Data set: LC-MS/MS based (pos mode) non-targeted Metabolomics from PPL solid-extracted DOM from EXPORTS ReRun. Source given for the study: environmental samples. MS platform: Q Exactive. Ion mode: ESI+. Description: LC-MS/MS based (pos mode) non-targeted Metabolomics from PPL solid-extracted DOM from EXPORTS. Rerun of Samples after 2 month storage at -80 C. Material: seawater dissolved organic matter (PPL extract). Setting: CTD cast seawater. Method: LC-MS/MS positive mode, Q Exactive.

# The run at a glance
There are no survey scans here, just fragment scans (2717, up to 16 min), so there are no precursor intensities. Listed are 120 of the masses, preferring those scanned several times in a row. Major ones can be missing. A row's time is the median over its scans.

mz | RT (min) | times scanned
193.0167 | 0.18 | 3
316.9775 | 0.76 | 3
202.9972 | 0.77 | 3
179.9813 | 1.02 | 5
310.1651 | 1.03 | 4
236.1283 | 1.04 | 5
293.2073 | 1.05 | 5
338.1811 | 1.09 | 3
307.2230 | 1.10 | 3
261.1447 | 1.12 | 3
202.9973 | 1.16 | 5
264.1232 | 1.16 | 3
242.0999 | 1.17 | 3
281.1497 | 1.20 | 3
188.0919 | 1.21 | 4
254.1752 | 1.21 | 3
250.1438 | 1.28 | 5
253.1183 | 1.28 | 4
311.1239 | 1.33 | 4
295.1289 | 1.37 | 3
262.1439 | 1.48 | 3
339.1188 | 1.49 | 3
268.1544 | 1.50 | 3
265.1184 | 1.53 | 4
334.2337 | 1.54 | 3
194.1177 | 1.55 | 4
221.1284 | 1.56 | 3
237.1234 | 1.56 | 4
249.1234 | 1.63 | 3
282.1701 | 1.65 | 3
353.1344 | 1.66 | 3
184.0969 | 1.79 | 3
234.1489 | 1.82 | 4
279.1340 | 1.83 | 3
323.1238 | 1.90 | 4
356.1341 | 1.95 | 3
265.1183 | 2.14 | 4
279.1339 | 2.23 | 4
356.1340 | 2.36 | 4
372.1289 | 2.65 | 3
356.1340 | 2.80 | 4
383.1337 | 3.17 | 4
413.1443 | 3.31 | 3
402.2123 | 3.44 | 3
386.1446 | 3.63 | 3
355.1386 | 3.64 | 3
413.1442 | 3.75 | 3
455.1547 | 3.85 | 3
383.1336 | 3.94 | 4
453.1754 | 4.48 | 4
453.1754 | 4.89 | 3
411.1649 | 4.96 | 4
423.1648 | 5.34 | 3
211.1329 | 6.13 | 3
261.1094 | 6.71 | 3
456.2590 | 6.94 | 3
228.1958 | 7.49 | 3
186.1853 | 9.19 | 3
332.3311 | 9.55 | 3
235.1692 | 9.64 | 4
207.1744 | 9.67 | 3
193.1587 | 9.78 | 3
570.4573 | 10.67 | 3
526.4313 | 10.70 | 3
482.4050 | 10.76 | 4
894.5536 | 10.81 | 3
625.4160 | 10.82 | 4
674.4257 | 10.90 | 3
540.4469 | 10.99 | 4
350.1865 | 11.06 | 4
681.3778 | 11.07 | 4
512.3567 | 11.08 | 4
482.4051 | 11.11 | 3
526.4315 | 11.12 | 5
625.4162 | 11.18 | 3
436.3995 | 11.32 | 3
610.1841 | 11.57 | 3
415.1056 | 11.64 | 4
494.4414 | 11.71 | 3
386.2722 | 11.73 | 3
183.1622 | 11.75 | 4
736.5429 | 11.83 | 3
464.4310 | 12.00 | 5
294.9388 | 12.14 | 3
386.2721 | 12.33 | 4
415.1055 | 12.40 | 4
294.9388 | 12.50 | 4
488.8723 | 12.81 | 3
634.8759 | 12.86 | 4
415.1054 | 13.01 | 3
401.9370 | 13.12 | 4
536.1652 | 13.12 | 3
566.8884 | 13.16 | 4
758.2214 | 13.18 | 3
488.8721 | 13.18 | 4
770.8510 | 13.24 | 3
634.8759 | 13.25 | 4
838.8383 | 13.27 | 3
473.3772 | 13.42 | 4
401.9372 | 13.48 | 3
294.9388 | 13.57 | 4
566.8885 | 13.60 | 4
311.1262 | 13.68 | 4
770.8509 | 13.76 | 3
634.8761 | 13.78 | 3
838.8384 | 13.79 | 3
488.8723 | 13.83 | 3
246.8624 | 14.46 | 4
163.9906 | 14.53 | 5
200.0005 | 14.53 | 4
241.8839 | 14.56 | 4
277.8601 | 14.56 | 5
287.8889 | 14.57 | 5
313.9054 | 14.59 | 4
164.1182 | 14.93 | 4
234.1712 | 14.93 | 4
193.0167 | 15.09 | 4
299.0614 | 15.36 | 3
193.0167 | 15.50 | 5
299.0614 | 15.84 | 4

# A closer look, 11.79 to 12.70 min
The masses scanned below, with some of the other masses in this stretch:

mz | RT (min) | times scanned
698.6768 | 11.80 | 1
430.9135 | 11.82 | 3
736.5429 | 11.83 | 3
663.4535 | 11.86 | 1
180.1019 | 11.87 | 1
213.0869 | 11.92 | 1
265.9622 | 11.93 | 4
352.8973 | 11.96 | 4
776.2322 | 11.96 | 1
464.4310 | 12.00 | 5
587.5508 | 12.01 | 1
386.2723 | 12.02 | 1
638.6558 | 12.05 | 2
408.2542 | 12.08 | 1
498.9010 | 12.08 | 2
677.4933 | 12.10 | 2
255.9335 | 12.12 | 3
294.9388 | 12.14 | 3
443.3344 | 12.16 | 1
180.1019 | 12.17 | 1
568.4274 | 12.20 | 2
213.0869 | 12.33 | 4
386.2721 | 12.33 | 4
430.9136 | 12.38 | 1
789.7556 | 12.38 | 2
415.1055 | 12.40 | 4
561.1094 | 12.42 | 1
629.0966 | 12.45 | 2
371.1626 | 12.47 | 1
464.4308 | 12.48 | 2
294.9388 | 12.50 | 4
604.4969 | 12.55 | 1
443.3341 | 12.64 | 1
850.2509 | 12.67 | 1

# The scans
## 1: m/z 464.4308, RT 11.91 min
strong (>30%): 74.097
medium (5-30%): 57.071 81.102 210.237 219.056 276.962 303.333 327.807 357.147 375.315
The ion is C26H58NO5+. Confidence 0.97. Likely class: Organooxygen compounds. A better scan would help confirm this.
Peak formulas, by exact mass:
57.071: C4H9+

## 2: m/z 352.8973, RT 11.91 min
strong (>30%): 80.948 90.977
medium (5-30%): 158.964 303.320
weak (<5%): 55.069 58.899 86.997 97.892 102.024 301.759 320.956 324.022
Reads as inorganic or metal-containing ion. Confidence 0.80.

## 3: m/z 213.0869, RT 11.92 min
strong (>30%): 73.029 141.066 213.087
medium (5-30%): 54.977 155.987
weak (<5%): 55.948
C9H13N2O4+; most likely C9H12N2O4 as [M+H]+. No structure assigned. Confidence 0.92.
Peak formulas, by exact mass:
73.029: C3H5O2+
141.066: C6H9N2O2+
213.087: C9H13N2O4+ precursor

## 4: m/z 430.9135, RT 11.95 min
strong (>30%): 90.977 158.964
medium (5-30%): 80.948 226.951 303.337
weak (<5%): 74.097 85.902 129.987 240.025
Reads as salt cluster ion. Confidence 0.84.

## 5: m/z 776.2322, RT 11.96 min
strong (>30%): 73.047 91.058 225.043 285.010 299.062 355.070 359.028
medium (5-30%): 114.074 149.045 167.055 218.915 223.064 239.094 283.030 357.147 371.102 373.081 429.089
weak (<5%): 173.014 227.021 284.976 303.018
Reads as siloxane background ion. Confidence 0.95.

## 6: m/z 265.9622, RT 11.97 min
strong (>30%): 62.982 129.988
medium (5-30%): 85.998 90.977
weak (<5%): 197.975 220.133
Reads as inorganic or metal-containing ion. Confidence 0.80.

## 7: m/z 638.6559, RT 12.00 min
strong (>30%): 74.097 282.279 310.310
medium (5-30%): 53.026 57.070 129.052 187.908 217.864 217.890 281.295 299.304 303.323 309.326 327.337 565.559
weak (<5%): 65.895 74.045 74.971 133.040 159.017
Fragments with one fitting formula: 74.097 C4H12N+, 57.070 C4H9+.

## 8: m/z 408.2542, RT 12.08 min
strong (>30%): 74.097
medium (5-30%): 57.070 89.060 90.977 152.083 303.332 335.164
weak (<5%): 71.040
Fragments with one fitting formula: 152.083 C7H10N3O+, 89.060 C4H9O2+, 74.097 C4H12N+, 57.070 C4H9+. Ranked ion formulas (unconfirmed): C26H34NO3+ 0.20.

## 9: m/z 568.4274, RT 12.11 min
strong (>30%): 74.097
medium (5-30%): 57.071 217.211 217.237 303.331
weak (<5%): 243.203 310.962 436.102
Fragments with one fitting formula: 74.097 C4H12N+, 57.071 C4H9+. Ranked ion formulas (unconfirmed): C36H59NO2P+ 0.17.

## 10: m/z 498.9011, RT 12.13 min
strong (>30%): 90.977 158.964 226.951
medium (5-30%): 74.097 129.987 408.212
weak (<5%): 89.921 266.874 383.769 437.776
Reads as salt cluster ion. Confidence 0.96.

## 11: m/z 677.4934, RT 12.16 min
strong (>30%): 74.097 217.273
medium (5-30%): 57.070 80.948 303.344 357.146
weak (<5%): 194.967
Fragments with one fitting formula: 74.097 C4H12N+, 57.070 C4H9+.

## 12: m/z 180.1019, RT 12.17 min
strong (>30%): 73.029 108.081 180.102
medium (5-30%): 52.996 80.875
C10H14NO2+; most likely C10H13NO2 as [M+H]+. No structure assigned. Confidence 0.94.
Possible structures for C10H13NO2 [M+H]+ (probability):
3-hydroxy-N-(4-methylphenyl)propanamide, Cc1ccc(NC(=O)CCO)cc1 (0.07)
4-(1,3-dioxolan-2-yl)-3-methylaniline, Cc1cc(N)ccc1C1OCCO1 (0.03)
other (0.90)
Peak formulas, by exact mass:
73.029: C3H5O2+
108.081: C7H10N+
180.102: C10H14NO2+ precursor

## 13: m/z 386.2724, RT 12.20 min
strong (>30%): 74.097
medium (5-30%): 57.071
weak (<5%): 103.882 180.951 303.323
Fragments with one fitting formula: 74.097 C4H12N+. Ranked ion formulas (unconfirmed): C21H40NO3S+ 0.48.

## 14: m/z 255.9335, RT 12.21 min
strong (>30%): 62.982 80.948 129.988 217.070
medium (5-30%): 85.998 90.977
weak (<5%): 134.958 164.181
Reads as inorganic or metal-containing ion. Confidence 0.80.

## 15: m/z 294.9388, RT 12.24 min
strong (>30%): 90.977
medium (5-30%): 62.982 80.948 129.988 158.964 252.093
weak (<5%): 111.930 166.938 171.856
Reads as salt cluster ion. Confidence 0.80.

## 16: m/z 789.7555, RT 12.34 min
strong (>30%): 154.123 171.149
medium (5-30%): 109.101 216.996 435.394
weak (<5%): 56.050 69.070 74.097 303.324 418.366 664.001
Fragments with one fitting formula: 154.123 C9H16NO+, 109.101 C8H13+.

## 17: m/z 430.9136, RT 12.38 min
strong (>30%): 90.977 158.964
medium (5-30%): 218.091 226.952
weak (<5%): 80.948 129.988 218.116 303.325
Reads as salt cluster ion. Confidence 0.84.

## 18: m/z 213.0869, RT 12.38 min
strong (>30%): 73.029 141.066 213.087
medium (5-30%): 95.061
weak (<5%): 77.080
The ion is C9H13N2O4+. Confidence 0.99.
Peak formulas, by exact mass:
73.029: C3H5O2+
95.061: C5H7N2+
141.066: C6H9N2O2+
213.087: C9H13N2O4+ precursor

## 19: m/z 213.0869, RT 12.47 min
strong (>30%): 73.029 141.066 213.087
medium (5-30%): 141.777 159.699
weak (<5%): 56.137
C9H13N2O4+; most likely C9H12N2O4 as [M+H]+. No structure assigned. Confidence 0.84.
Possible structures for C9H12N2O4 [M+H]+ (probability):
3-[3-(2-carboxyethyl)imidazol-3-ium-1-yl]propanoic acid, O=C([O-])CC[n+]1ccn(CCC(=O)O)c1 (0.15)
other (0.85)
Peak formulas, by exact mass:
73.029: C3H5O2+
141.066: C6H9N2O2+
213.087: C9H13N2O4+ precursor

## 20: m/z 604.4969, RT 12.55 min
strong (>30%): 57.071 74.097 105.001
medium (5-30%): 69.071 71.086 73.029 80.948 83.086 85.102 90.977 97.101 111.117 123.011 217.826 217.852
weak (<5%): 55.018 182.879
Best ion formula, uncertain: C34H70NO5S+. Confidence 0.64.
Peak formulas, by exact mass:
55.018: C3H3O+
57.071: C4H9+
69.071: C5H9+
71.086: C5H11+
73.029: C3H5O2+
83.086: C6H11+
85.102: C6H13+
97.101: C7H13+
105.001: C3H5O2S+
111.117: C8H15+
123.011: C3H7O3S+

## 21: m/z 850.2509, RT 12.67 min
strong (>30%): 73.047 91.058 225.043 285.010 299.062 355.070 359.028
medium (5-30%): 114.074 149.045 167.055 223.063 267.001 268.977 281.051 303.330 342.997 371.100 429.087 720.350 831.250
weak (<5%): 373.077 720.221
Reads as siloxane background ion. Confidence 0.95.

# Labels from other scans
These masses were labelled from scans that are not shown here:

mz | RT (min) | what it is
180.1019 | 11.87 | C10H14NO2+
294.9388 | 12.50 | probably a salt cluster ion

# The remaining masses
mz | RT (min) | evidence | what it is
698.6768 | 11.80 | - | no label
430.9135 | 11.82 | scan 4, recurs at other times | probably a salt cluster ion (perhaps background, or a peak's tail)
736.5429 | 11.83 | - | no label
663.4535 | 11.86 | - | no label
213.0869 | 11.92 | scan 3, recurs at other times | probably C9H12N2O4 [M+H]+ (perhaps background, or a peak's tail)
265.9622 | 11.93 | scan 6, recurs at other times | probably an inorganic or metal-containing ion (perhaps background, or a peak's tail)
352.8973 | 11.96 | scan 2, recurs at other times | probably an inorganic or metal-containing ion (perhaps background, or a peak's tail)
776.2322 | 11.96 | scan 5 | probably a siloxane background ion
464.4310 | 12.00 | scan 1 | probably C26H58NO5+
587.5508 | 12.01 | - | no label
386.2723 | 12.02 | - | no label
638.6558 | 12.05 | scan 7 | no label
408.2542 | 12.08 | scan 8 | no label
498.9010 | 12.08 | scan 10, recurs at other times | probably a salt cluster ion (perhaps background, or a peak's tail)
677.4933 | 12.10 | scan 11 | no label
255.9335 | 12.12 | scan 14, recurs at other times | probably an inorganic or metal-containing ion (perhaps background, or a peak's tail)
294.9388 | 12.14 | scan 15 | probably a salt cluster ion
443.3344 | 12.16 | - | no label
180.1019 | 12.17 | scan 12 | probably C10H13NO2 [M+H]+
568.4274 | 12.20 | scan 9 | no label
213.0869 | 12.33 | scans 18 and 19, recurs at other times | probably C9H12N2O4 [M+H]+ (perhaps background, or a peak's tail)
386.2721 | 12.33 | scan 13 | no label
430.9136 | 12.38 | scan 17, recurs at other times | probably a salt cluster ion (perhaps background, or a peak's tail)
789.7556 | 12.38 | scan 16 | no label
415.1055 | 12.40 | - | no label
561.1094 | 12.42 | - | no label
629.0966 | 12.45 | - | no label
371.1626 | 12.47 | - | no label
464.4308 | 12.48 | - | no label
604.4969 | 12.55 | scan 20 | tentatively C34H70NO5S+
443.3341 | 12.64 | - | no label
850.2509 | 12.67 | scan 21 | probably a siloxane background ion